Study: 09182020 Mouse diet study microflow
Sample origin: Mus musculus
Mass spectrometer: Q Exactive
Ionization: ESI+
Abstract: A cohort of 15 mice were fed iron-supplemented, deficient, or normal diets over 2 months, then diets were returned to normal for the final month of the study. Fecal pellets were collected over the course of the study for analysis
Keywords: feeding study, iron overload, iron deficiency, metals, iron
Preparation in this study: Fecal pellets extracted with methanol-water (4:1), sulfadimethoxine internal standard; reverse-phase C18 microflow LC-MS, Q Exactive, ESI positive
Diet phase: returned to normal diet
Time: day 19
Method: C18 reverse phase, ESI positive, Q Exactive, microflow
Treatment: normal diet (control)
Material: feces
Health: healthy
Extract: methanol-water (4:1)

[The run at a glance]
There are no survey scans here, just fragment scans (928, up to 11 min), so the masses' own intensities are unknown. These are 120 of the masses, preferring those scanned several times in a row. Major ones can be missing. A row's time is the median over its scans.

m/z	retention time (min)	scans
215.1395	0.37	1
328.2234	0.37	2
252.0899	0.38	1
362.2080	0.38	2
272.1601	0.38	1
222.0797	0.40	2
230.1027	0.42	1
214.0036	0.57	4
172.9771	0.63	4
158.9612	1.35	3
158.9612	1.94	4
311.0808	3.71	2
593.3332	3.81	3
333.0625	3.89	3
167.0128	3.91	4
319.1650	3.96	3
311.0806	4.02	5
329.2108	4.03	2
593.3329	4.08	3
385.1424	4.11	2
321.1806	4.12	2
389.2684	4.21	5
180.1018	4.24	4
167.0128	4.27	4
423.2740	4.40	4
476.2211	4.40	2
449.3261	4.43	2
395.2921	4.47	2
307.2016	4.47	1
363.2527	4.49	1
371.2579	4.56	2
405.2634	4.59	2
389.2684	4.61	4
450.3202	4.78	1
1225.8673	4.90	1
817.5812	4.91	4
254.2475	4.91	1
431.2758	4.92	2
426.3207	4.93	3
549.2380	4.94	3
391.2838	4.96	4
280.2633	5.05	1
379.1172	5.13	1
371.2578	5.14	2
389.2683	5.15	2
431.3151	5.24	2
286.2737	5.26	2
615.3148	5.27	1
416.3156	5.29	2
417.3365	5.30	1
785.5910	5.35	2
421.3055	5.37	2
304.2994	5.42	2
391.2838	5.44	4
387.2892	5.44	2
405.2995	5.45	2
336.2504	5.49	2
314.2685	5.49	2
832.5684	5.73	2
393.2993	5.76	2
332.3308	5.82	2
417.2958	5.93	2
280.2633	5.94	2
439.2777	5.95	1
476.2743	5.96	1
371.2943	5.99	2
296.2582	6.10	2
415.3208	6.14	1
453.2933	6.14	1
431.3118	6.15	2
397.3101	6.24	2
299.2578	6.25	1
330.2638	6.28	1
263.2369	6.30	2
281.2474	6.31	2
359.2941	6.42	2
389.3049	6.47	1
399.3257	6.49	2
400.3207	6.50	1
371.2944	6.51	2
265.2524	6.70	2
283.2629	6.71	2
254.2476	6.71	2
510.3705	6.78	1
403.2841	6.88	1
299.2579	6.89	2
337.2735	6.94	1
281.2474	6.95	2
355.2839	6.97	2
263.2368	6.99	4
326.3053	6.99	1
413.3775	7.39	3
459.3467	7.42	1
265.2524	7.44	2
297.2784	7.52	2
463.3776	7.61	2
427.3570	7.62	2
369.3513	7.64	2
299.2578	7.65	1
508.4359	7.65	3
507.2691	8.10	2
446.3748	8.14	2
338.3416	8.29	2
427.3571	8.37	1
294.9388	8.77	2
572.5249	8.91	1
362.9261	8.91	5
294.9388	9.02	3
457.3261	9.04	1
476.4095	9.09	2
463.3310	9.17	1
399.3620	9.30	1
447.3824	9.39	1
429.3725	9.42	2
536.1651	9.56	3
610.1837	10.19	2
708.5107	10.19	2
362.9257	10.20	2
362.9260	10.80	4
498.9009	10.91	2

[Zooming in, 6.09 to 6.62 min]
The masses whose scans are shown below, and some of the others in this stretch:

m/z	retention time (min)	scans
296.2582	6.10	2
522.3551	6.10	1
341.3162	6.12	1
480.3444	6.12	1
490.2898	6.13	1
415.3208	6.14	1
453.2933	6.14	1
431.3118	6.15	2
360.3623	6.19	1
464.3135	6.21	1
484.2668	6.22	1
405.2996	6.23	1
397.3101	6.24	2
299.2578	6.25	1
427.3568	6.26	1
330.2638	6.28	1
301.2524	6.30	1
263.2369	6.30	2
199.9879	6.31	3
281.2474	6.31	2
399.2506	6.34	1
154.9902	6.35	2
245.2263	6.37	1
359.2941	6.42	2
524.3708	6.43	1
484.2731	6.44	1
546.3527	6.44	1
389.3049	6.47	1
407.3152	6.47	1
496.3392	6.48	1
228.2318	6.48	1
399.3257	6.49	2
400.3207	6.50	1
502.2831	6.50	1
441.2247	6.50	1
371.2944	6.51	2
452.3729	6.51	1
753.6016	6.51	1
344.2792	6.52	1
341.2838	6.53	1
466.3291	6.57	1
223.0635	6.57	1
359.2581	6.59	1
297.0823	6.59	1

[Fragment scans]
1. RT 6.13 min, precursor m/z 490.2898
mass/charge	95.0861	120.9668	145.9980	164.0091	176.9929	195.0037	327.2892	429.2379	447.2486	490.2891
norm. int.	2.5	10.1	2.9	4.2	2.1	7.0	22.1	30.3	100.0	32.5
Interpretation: A weak lead: LPE 17:0, C22H46NO7P, [M+Na]+. Estimated probability 0.97.
Annotated peaks: 490.2891 C22H46NNaO7P+ (precursor); 447.2486 C20H41NaO7P+ loss of C2H5N; 429.2379 C20H39NaO6P+ loss of C2H7NO; 327.2892 C20H39O3+ loss of C2H7NNaO4P; 195.0037 C3H9NaO6P+; 164.0091 C2H8NNaO4P+

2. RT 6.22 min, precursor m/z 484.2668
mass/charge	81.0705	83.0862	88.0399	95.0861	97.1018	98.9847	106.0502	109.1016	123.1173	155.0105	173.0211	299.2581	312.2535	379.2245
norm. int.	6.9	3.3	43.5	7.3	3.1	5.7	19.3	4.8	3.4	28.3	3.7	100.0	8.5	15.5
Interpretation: A weak lead: LPS 15:0, C21H42NO9P, [M+H]+. Estimated probability 0.65.
Annotated peaks: 379.2245 C18H36O6P+ loss of C3H7NO3; 312.2535 C18H34NO3+ loss of C3H9O6P; 299.2581 C18H35O3+ loss of C3H8NO6P; 155.0105 C3H8O5P+; 109.1016 C8H13+; 106.0502 C3H8NO3+; 98.9847 H4O4P+; 95.0861 C7H11+; 88.0399 C3H6NO2+; 81.0705 C6H9+

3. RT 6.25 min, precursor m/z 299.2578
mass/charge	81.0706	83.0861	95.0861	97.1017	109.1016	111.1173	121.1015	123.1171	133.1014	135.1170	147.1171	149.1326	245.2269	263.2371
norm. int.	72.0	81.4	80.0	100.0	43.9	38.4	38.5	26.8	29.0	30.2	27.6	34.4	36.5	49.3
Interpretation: The ion is C18H35O3+. Estimated probability 1.00.
Annotated peaks: 263.2371 C18H31O+ loss of 2 H2O; 245.2269 C18H29+ loss of 3 H2O; 149.1326 C11H17+; 147.1171 C11H15+; 135.1170 C10H15+; 133.1014 C10H13+; 123.1171 C9H15+ loss of C9H20O3; 111.1173 C8H15+ loss of C10H20O3; 109.1016 C8H13+ loss of C10H22O3; 97.1017 C7H13+; 95.0861 C7H11+; 83.0861 C6H11+; 81.0706 C6H9+

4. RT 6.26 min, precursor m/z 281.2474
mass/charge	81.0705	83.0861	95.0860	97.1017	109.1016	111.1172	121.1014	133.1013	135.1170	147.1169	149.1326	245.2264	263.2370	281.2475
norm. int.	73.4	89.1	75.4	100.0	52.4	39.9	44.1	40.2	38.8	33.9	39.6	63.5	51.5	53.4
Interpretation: The ion is C18H33O2+. Estimated probability 1.00. Class: Fatty Acyls.
Annotated peaks: 281.2475 C18H33O2+ (precursor); 263.2370 C18H31O+ loss of H2O; 245.2264 C18H29+ loss of 2 H2O; 149.1326 C11H17+ loss of C7H16O2; 147.1169 C11H15+; 135.1170 C10H15+ loss of C8H18O2; 133.1013 C10H13+; 111.1172 C8H15+ loss of C10H18O2; 109.1016 C8H13+ loss of C10H20O2; 97.1017 C7H13+ loss of C11H20O2; 95.0860 C7H11+ loss of C11H22O2; 83.0861 C6H11+ loss of C12H22O2; 81.0705 C6H9+

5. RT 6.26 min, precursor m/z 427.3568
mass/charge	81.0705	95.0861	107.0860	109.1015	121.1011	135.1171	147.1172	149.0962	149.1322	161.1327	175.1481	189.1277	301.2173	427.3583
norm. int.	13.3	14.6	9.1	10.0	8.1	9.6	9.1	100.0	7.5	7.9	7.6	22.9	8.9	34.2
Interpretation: The ion is C29H47O2+. Estimated probability 0.99.
Candidates for C29H46O2 [M+H]+, with the chance of each: Cholesta-3,5-dien-3-ol acetate, CC(=O)OC1=CC2=CCC3C(CCC4(C)C(C(C)CCCC(C)C)CCC34)C2(C)CC1 (26%); none of these (74%)
Annotated peaks: 427.3583 C29H47O2+ (precursor); 301.2173 C20H29O2+ loss of C9H18; 189.1277 C13H17O+; 175.1481 C13H19+; 161.1327 C12H17+; 149.1322 C11H17+; 149.0962 C10H13O+; 147.1172 C11H15+; 135.1171 C10H15+; 109.1015 C8H13+; 107.0860 C8H11+; 95.0861 C7H11+; 81.0705 C6H9+

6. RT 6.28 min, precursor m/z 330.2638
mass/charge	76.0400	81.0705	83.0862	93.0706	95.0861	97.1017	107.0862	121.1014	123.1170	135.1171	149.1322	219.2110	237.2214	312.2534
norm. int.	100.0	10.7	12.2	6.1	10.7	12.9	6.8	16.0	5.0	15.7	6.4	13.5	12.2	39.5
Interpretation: Putatively 3-hydroxyhexadecanoyl glycine (C18H35NO4, [M+H]+): CCCCCCCCCCCCCC(O)CC(=O)NCC(=O)O The spectrum does not place double bonds or branches. Compound class: Organic acids and derivatives > Carboxylic acids and derivatives.
Annotated peaks: 312.2534 C18H34NO3+ loss of H2O; 237.2214 C16H29O+ loss of C2H7NO3; 219.2110 C16H27+; 149.1322 C11H17+; 135.1171 C10H15+; 123.1170 C9H15+; 107.0862 C8H11+; 97.1017 C7H13+; 95.0861 C7H11+; 93.0706 C7H9+; 83.0862 C6H11+; 81.0705 C6H9+; 76.0400 C2H6NO2+

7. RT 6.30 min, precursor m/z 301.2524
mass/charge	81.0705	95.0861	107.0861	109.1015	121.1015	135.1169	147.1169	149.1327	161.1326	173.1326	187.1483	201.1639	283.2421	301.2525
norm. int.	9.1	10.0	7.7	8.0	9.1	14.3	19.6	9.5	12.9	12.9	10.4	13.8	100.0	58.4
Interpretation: The ion is C21H33O+. Estimated probability 1.00. Class: Steroids and steroid derivatives.
Annotated peaks: 301.2525 C21H33O+ (precursor); 283.2421 C21H31+ loss of H2O; 201.1639 C15H21+ loss of C6H12O; 187.1483 C14H19+ loss of C7H14O; 173.1326 C13H17+ loss of C8H16O; 161.1326 C12H17+ loss of C9H16O; 149.1327 C11H17+ loss of C10H16O; 147.1169 C11H15+ loss of C10H18O; 135.1169 C10H15+ loss of C11H18O; 109.1015 C8H13+ loss of C13H20O; 107.0861 C8H11+ loss of C13H22O; 95.0861 C7H11+; 81.0705 C6H9+

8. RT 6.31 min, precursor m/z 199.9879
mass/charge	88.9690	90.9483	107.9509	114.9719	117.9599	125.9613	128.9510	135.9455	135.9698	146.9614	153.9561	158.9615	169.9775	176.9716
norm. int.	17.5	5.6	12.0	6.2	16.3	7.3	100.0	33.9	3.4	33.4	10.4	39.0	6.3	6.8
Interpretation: Reads as inorganic or metal-containing ion. Estimated probability 0.80.

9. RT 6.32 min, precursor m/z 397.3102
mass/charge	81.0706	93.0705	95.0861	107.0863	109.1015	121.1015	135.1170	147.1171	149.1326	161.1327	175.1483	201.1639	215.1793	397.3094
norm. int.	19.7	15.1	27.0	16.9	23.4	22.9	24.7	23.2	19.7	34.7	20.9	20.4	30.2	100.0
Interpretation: The ion is C27H41O2+. Estimated probability 1.00. Class: Steroids and steroid derivatives.
Annotated peaks: 397.3094 C27H41O2+ (precursor); 215.1793 C16H23+ loss of C11H18O2; 201.1639 C15H21+ loss of C12H20O2; 175.1483 C13H19+; 161.1327 C12H17+; 149.1326 C11H17+; 147.1171 C11H15+; 135.1170 C10H15+; 109.1015 C8H13+; 107.0863 C8H11+; 95.0861 C7H11+; 93.0705 C7H9+; 81.0706 C6H9+

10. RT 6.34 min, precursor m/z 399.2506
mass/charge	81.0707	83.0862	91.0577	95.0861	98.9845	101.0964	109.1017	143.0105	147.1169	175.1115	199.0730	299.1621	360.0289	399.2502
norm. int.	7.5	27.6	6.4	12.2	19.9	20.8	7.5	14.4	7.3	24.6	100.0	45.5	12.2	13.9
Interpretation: Level 3: C18H39O7P | [M+H]+ | Tri(butoxyethyl)phosphate or isomer | CCCCOCCOP(=O)(OCCOCCCC)OCCOCCCC. (Organic phosphoric acids and derivatives).
Annotated peaks: 399.2502 C18H40O7P+ (precursor); 299.1621 C12H28O6P+ loss of C6H12O; 199.0730 C6H16O5P+; 143.0105 C2H8O5P+; 101.0964 C6H13O+; 98.9845 H4O4P+; 83.0862 C6H11+

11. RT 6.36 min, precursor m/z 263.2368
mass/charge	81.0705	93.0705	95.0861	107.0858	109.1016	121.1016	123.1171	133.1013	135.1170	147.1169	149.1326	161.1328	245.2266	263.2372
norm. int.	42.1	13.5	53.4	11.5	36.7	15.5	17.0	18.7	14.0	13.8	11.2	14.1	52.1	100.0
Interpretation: The ion is C18H31O+. Estimated probability 1.00. Class: Fatty Acyls.
Annotated peaks: 263.2372 C18H31O+ (precursor); 245.2266 C18H29+ loss of H2O; 161.1328 C12H17+ loss of C6H14O; 149.1326 C11H17+ loss of C7H14O; 147.1169 C11H15+ loss of C7H16O; 135.1170 C10H15+ loss of C8H16O; 133.1013 C10H13+ loss of C8H18O; 123.1171 C9H15+ loss of C9H16O; 109.1016 C8H13+ loss of C10H18O; 107.0858 C8H11+ loss of C10H20O; 95.0861 C7H11+ loss of C11H20O; 93.0705 C7H9+ loss of C11H22O; 81.0705 C6H9+ loss of C12H22O

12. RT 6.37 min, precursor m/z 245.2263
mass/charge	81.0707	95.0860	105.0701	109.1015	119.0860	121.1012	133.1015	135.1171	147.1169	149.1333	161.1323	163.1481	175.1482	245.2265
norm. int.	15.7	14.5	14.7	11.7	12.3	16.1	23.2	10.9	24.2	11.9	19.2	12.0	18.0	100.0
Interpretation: The ion is C18H29+. Estimated probability 1.00.
Annotated peaks: 245.2265 C18H29+ (precursor); 175.1482 C13H19+ loss of C5H10; 163.1481 C12H19+ loss of C6H10; 161.1323 C12H17+ loss of C6H12; 149.1333 C11H17+ loss of C7H12; 147.1169 C11H15+ loss of C7H14; 135.1171 C10H15+ loss of C8H14; 133.1015 C10H13+ loss of C8H16; 119.0860 C9H11+ loss of C9H18; 109.1015 C8H13+ loss of C10H16; 105.0701 C8H9+ loss of C10H20; 95.0860 C7H11+ loss of C11H18; 81.0707 C6H9+ loss of C12H20

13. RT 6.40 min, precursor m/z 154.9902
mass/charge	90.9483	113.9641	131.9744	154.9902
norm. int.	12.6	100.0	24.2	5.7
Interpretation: Reads as inorganic or metal-containing ion. Estimated probability 0.80.

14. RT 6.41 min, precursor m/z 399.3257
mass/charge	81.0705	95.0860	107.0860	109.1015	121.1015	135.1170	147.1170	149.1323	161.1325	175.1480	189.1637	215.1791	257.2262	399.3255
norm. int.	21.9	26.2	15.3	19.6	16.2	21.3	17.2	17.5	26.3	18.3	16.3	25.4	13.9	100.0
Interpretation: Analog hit: ChenoDeoxyCholic acid | CC(CCC(=O)O)C1CCC2C3C(O)CC4CC(O)CCC4(C)C3CCC12C | [M+H-2H2O]+ | delta +42.0470 | +C3H6. 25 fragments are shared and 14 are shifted. That gives C27H43O2+.
Annotated peaks: 399.3255 C27H43O2+ (precursor); 257.2262 C19H29+ loss of C8H14O2; 215.1791 C16H23+ loss of C11H20O2; 189.1637 C14H21+; 175.1480 C13H19+; 161.1325 C12H17+; 149.1323 C11H17+; 147.1170 C11H15+; 135.1170 C10H15+; 109.1015 C8H13+; 107.0860 C8H11+; 95.0860 C7H11+; 81.0705 C6H9+

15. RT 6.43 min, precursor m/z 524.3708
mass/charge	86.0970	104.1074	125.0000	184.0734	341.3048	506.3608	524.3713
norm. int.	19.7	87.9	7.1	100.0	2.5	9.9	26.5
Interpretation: Fragments are those of a lysophosphatidylcholine. Mass fits LPC 18:0, C26H54NO7P, as [M+H]+.
Annotated peaks: 524.3713 C26H55NO7P+ (precursor); 506.3608 C26H53NO6P+ loss of H2O; 184.0734 C5H15NO4P+; 125.0000 C2H6O4P+; 104.1074 C5H14NO+; 86.0970 C5H12N+

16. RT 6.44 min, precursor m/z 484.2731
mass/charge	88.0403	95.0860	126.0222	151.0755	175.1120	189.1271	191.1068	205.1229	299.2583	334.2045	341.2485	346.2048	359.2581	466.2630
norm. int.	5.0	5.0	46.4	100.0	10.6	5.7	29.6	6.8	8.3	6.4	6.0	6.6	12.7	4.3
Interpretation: Likely formula C25H41NO6S ([M+H]+, ion C25H42NO6S+). Estimated probability 0.98. Class: Prenol lipids.
Candidates for C25H41NO6S [M+H]+, with the chance of each: Cc1c(O)cc2c(c1C)OC(C)(CCCC(C)CCCC(C)C(=O)NCCS(=O)(=O)O)CC2 (in silico) (20%); none of these (80%)
Annotated peaks: 466.2630 C25H40NO5S+ loss of H2O; 359.2581 C23H35O3+ loss of C2H7NO3S; 346.2048 C17H32NO4S+ loss of C8H10O2; 341.2485 C23H33O2+; 334.2045 C16H32NO4S+ loss of C9H10O2; 299.2583 C18H35O3+ loss of C7H7NO3S; 205.1229 C13H17O2+; 191.1068 C12H15O2+; 189.1271 C13H17O+; 175.1120 C12H15O+; 151.0755 C9H11O2+; 126.0222 C2H8NO3S+; 95.0860 C7H11+; 88.0403 C3H6NO2+

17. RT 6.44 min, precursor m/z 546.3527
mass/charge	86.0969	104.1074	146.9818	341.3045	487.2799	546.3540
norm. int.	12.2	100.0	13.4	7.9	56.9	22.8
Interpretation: Elutes with scan 15, and together they fit one molecule, C26H54NO7P, as [M+H]+ there and [M+Na]+ here. [M+Na]+ of LPC 18:0, C26H54NO7P; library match, given at the level the spectrum supports. Branching and the place of the chain on the backbone are not determined. Belongs to lysophosphatidylcholine.
Annotated peaks: 546.3540 C26H54NNaO7P+ (precursor); 487.2799 C23H45NaO7P+ loss of C3H9N; 341.3045 C21H41O3+; 146.9818 C2H5NaO4P+; 104.1074 C5H14NO+; 86.0969 C5H12N+

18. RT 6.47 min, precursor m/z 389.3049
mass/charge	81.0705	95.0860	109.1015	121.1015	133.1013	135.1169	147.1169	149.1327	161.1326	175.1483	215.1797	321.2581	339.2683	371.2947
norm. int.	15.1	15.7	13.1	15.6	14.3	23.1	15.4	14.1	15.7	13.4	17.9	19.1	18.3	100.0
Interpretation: The ion is C25H41O3+. Estimated probability 1.00. Class: Steroids and steroid derivatives.
Candidates for C25H42O4 [M+H-H2O]+, with the chance of each: Methyl Deoxycholate, COC(=O)CCC(C)C1CCC2C3CCC4CC(O)CCC4(C)C3CC(O)C12C (23%); COC1CCC2(C)C(CCC3C2CC(O)C2(C)C(C(C)CCC(=O)O)CCC32)C1 (3%); none of these (74%)
Annotated peaks: 371.2947 C25H39O2+ loss of H2O; 339.2683 C24H35O+; 321.2581 C24H33+; 215.1797 C16H23+ loss of C9H18O3; 175.1483 C13H19+; 161.1326 C12H17+; 149.1327 C11H17+; 147.1169 C11H15+; 135.1169 C10H15+; 133.1013 C10H13+; 109.1015 C8H13+; 95.0860 C7H11+; 81.0705 C6H9+

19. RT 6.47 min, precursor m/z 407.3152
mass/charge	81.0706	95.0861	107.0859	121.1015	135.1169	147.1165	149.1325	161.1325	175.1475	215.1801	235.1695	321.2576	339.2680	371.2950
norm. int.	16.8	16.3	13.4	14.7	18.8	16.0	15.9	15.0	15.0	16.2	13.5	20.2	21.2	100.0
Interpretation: Putatively Methyl Deoxycholate (C25H42O4, [M+H]+): C12CCC3C(CC(O)C4(C)C(C(C)CCC(=O)OC)CCC34)C1(C)CCC(O)C2 Regioisomers cannot be ruled out by MS2. Compound class: Steroids and steroid derivatives.
Annotated peaks: 371.2950 C25H39O2+ loss of 2 H2O; 339.2680 C24H35O+; 321.2576 C24H33+; 235.1695 C15H23O2+ loss of C10H20O2; 215.1801 C16H23+ loss of C9H20O4; 175.1475 C13H19+; 161.1325 C12H17+; 149.1325 C11H17+; 147.1165 C11H15+; 135.1169 C10H15+; 107.0859 C8H11+; 95.0861 C7H11+; 81.0706 C6H9+

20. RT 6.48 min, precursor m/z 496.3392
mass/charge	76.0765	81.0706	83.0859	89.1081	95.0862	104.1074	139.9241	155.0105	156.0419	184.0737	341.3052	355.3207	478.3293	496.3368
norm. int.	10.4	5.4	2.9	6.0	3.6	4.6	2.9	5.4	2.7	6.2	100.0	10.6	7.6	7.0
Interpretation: The ion is C24H51NO7P+. Estimated probability 1.00. Class: Glycerophospholipids.
Annotated peaks: 496.3368 C24H51NO7P+ (precursor); 478.3293 C24H49NO6P+ loss of H2O; 355.3207 C22H43O3+ loss of C2H8NO4P; 341.3052 C21H41O3+ loss of C3H10NO4P; 184.0737 C5H15NO4P+; 155.0105 C3H8O5P+; 104.1074 C5H14NO+; 81.0706 C6H9+; 76.0765 C3H10NO+

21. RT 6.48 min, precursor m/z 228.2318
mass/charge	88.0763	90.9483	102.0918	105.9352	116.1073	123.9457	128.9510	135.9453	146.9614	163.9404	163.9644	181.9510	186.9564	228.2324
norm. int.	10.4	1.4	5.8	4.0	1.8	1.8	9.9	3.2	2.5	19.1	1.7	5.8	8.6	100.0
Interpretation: Tentative composition C14H30NO+.

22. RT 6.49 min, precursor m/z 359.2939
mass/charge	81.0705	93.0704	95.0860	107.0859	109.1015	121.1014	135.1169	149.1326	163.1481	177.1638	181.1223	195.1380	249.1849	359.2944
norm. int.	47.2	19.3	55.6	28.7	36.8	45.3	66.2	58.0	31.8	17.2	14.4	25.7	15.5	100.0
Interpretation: The ion is C24H39O2+. Estimated probability 1.00. Class: Steroids and steroid derivatives.
Annotated peaks: 359.2944 C24H39O2+ (precursor); 249.1849 C16H25O2+ loss of C8H14; 195.1380 C12H19O2+ loss of C12H20; 181.1223 C11H17O2+ loss of C13H22; 177.1638 C13H21+ loss of C11H18O2; 163.1481 C12H19+ loss of C12H20O2; 149.1326 C11H17+; 135.1169 C10H15+; 109.1015 C8H13+; 107.0859 C8H11+; 95.0860 C7H11+; 93.0704 C7H9+; 81.0705 C6H9+

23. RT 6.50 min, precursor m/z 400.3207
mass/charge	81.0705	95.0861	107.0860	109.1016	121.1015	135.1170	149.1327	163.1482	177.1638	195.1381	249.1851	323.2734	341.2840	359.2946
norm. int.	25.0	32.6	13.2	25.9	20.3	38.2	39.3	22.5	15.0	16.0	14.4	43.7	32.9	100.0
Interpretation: The ion is C26H42NO2+. Estimated probability 0.97. Class: Steroids and steroid derivatives.
Annotated peaks: 359.2946 C24H39O2+ loss of C2H3N; 341.2840 C24H37O+ loss of C2H5NO; 323.2734 C24H35+ loss of C2H7NO2; 249.1851 C16H25O2+ loss of C10H17N; 195.1381 C12H19O2+; 177.1638 C13H21+; 163.1482 C12H19+; 149.1327 C11H17+; 135.1170 C10H15+; 109.1016 C8H13+; 107.0860 C8H11+; 95.0861 C7H11+; 81.0705 C6H9+

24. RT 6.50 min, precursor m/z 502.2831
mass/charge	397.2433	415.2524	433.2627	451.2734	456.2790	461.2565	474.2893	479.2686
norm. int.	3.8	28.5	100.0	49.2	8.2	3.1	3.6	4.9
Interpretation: The ion is C25H44NO7S+. Another ion of the same compound would help confirm this. Estimated probability 0.90.
Annotated peaks: 456.2790 C24H42NO5S+ loss of CH2O2; 433.2627 C22H41O6S+ loss of C3H3NO; 415.2524 C22H39O5S+ loss of C3H5NO2

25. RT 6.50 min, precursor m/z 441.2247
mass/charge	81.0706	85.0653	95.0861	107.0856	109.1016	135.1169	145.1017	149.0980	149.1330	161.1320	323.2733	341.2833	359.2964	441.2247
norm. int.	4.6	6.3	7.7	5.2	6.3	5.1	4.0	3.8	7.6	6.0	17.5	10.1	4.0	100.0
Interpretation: Tentative composition C24H34NaO6+. Estimated probability 0.76.
Annotated peaks: 441.2247 C24H34NaO6+ (precursor); 161.1320 C12H17+; 149.1330 C11H17+; 145.1017 C11H13+; 135.1169 C10H15+; 109.1016 C8H13+; 107.0856 C8H11+; 95.0861 C7H11+; 85.0653 C5H9O+; 81.0706 C6H9+

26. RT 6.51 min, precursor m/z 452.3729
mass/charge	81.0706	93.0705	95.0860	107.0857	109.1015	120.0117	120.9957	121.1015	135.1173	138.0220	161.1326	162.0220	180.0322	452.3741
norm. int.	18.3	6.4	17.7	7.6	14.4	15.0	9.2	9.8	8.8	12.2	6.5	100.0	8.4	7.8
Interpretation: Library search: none. No confident formula. Fragments with one fitting formula: 161.1326 C12H17+, 135.1173 C10H15+, 109.1015 C8H13+, 107.0857 C8H11+, 95.0860 C7H11+, 93.0705 C7H9+.

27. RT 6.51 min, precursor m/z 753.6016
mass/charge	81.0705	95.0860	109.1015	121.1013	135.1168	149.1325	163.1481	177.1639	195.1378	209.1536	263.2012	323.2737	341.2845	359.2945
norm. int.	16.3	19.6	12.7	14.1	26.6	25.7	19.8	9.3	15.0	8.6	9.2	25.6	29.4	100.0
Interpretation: The ion is C48H81O6+. Estimated probability 1.00. Class: Steroids and steroid derivatives.
Annotated peaks: 359.2945 C24H39O2+; 341.2845 C24H37O+; 323.2737 C24H35+; 263.2012 C17H27O2+; 209.1536 C13H21O2+; 195.1378 C12H19O2+; 177.1639 C13H21+; 163.1481 C12H19+; 149.1325 C11H17+; 135.1168 C10H15+; 109.1015 C8H13+; 95.0860 C7H11+; 81.0705 C6H9+

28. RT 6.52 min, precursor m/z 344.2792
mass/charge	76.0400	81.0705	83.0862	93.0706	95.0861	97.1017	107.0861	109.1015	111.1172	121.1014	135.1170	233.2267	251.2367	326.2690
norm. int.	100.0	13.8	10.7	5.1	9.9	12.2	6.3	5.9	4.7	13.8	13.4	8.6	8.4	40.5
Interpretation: The ion is C19H38NO4+. Estimated probability 1.00. Class: Carboxylic acids and derivatives.
Annotated peaks: 326.2690 C19H36NO3+ loss of H2O; 251.2367 C17H31O+ loss of C2H7NO3; 233.2267 C17H29+; 135.1170 C10H15+; 111.1172 C8H15+; 109.1015 C8H13+; 107.0861 C8H11+; 97.1017 C7H13+; 95.0861 C7H11+; 93.0706 C7H9+; 83.0862 C6H11+; 81.0705 C6H9+; 76.0400 C2H6NO2+

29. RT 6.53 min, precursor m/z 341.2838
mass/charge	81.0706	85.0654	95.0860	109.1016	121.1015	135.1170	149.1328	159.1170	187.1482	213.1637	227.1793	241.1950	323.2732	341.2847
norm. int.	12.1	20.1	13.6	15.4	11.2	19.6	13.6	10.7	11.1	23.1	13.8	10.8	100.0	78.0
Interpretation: The ion is C24H37O+. Estimated probability 1.00. Class: Steroids and steroid derivatives.
Annotated peaks: 341.2847 C24H37O+ (precursor); 323.2732 C24H35+ loss of H2O; 241.1950 C18H25+ loss of C6H12O; 227.1793 C17H23+ loss of C7H14O; 213.1637 C16H21+ loss of C8H16O; 187.1482 C14H19+ loss of C10H18O; 159.1170 C12H15+ loss of C12H22O; 149.1328 C11H17+ loss of C13H20O; 135.1170 C10H15+; 109.1016 C8H13+; 95.0860 C7H11+; 85.0654 C5H9O+; 81.0706 C6H9+

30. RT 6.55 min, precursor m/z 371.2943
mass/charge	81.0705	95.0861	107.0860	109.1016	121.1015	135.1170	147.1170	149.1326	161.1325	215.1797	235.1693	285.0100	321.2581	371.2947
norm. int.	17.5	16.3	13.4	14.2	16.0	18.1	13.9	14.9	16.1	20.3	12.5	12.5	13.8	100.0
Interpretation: Comes out with scan 19, and the two masses fit one molecule, C25H42O4, as [M+H]+ there and [M+H-2H2O]+ here. [M+H-2H2O]+ of C25H42O4; probably Methyl Deoxycholate, COC(=O)CCC(C)C1CCC2C3CCC4CC(O)CCC4(C)C3CC(O)C12C or a near isomer. Estimated probability 0.84. Class: Steroids and steroid derivatives.
Candidates, with the chance of each: Methyl Deoxycholate, COC(=O)CCC(C)C1CCC2C3CCC4CC(O)CCC4(C)C3CC(O)C12C as [M+H-2H2O]+ (48%); COC(=O)CCC(C)C1CCC2C3C(O)CC4CC(O)CCC4(C)C3CCC12C as [M+H-2H2O]+ (6%); COC(=O)CCC(C)C1CCC2C3CCC4C=CCCC4(C)C3CC(O)C12C as [M+H-H2O]+ (5%); COC(=O)CCC(C)C1CCC2C3CCC4CC(O)CCC4(C)C3C(O)CC12C as [M+H-2H2O]+ (5%); CC(CCC(=O)O)C1(C)CCC2C3C(O)CC4CC(O)CCC4(C)C3CCC21C as [M+H-2H2O]+ (3%); none of these (33%)
Annotated peaks: 371.2947 C25H39O2+ (precursor); 321.2581 C24H33+; 235.1693 C15H23O2+ loss of C10H16; 215.1797 C16H23+ loss of C9H16O2; 161.1325 C12H17+; 149.1326 C11H17+; 147.1170 C11H15+; 135.1170 C10H15+; 109.1016 C8H13+; 107.0860 C8H11+; 95.0861 C7H11+; 81.0705 C6H9+

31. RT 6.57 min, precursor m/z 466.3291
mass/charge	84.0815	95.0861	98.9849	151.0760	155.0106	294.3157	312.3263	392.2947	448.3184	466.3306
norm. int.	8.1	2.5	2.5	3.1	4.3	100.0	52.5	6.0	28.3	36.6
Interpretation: Likely formula C23H48NO6P ([M+H]+, ion C23H49NO6P+). Estimated probability 0.97. Class: Glycerophospholipids.
Annotated peaks: 466.3306 C23H49NO6P+ (precursor); 448.3184 C23H47NO5P+ loss of H2O; 312.3263 C20H42NO+ loss of C3H7O5P; 294.3157 C20H40N+ loss of C3H9O6P; 155.0106 C3H8O5P+; 84.0815 C5H10N+

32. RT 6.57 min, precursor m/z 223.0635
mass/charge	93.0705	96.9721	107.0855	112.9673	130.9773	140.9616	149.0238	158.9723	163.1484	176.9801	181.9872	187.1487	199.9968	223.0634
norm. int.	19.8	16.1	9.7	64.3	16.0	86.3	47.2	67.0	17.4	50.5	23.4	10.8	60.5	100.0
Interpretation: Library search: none. No confident formula. Fragments with one fitting formula: 107.0855 C8H11+, 93.0705 C7H9+.

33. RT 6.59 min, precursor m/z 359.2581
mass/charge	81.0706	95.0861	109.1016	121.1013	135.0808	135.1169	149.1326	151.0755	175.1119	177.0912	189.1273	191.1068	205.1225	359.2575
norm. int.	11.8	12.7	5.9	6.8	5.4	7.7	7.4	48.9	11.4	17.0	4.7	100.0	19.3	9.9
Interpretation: The ion is C23H35O3+. Estimated probability 1.00.
Annotated peaks: 359.2575 C23H35O3+ (precursor); 205.1225 C13H17O2+ loss of C10H18O; 191.1068 C12H15O2+ loss of C11H20O; 189.1273 C13H17O+ loss of C10H18O2; 177.0912 C11H13O2+ loss of C12H22O; 175.1119 C12H15O+ loss of C11H20O2; 151.0755 C9H11O2+; 149.1326 C11H17+; 135.1169 C10H15+; 135.0808 C9H11O+; 109.1016 C8H13+; 95.0861 C7H11+; 81.0706 C6H9+

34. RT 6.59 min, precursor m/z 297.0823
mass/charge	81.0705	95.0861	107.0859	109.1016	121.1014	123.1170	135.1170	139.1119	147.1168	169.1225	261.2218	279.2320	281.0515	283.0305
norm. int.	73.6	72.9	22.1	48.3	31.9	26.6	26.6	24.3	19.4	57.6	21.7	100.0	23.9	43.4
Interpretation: Reads as metal adduct ion. A better scan would help confirm this. Estimated probability 0.78.

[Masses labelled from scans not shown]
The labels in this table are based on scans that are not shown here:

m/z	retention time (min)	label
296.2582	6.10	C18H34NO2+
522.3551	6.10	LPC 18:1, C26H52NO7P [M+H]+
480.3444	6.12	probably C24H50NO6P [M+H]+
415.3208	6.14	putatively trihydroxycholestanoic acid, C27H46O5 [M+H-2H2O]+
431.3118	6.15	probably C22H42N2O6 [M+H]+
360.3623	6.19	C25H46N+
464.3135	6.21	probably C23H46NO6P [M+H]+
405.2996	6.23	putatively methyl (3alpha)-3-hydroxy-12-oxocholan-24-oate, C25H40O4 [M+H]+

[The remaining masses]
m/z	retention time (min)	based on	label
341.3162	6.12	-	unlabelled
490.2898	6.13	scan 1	tentatively LPE 17:0, C22H46NO7P [M+Na]+
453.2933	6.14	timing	probably [M+Na]+ of the molecule that gives 431.3118 (C22H42N2O6)
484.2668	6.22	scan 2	tentatively LPS 15:0, C21H42NO9P [M+H]+
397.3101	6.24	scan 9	C27H41O2+
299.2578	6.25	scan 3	C18H35O3+
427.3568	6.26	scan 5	C29H47O2+
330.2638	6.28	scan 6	putatively 3-hydroxyhexadecanoyl glycine or an isomer, C18H35NO4 [M+H]+
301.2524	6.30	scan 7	C21H33O+
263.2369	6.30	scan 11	C18H31O+
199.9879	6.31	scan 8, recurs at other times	probably an inorganic or metal-containing ion (perhaps background, or a peak's tail)
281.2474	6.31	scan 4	C18H33O2+
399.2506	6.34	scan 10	tentatively Tri(butoxyethyl)phosphate or an isomer, C18H39O7P [M+H]+, usually a lab contaminant
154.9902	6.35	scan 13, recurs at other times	probably an inorganic or metal-containing ion (perhaps background, or a peak's tail)
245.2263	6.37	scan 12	C18H29+
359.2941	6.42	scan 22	C24H39O2+
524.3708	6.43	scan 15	LPC 18:0, C26H54NO7P [M+H]+
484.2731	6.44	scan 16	probably C25H41NO6S [M+H]+
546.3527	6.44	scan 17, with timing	probably [M+Na]+ of the molecule that gives 524.3708 (LPC 18:0)
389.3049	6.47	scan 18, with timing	probably [M+H-H2O]+ of the molecule that gives 407.3152 (putatively Methyl Deoxycholate)
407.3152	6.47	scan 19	putatively Methyl Deoxycholate, C25H42O4 [M+H]+
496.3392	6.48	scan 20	C24H51NO7P+
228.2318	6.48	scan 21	tentatively C14H30NO+
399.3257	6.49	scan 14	C27H43O2+
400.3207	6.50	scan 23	C26H42NO2+
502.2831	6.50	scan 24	probably C25H44NO7S+
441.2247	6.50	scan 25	tentatively C24H34NaO6+
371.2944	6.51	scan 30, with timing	probably [M+H-2H2O]+ of the molecule that gives 407.3152 (putatively Methyl Deoxycholate)
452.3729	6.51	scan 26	unlabelled
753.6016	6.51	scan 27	C48H81O6+
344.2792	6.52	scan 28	C19H38NO4+
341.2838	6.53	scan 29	C24H37O+
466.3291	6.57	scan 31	probably C23H48NO6P [M+H]+
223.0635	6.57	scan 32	unlabelled
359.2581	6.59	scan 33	C23H35O3+
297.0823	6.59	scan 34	probably a metal adduct ion

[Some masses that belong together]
- At 6.15 min, 2 masses probably come from one molecule, C22H42N2O6: 431.3118 [M+H]+ and 453.2933 [M+Na]+.
- At 6.43 min, 2 masses probably come from one molecule, LPC 18:0 (C26H54NO7P): 524.3708 [M+H]+ and 546.3527 [M+Na]+.
- At 6.47 min, 3 masses probably come from one molecule, putatively Methyl Deoxycholate (C25H42O4): 407.3152 [M+H]+, 389.3049 [M+H-H2O]+ and 371.2944 [M+H-2H2O]+.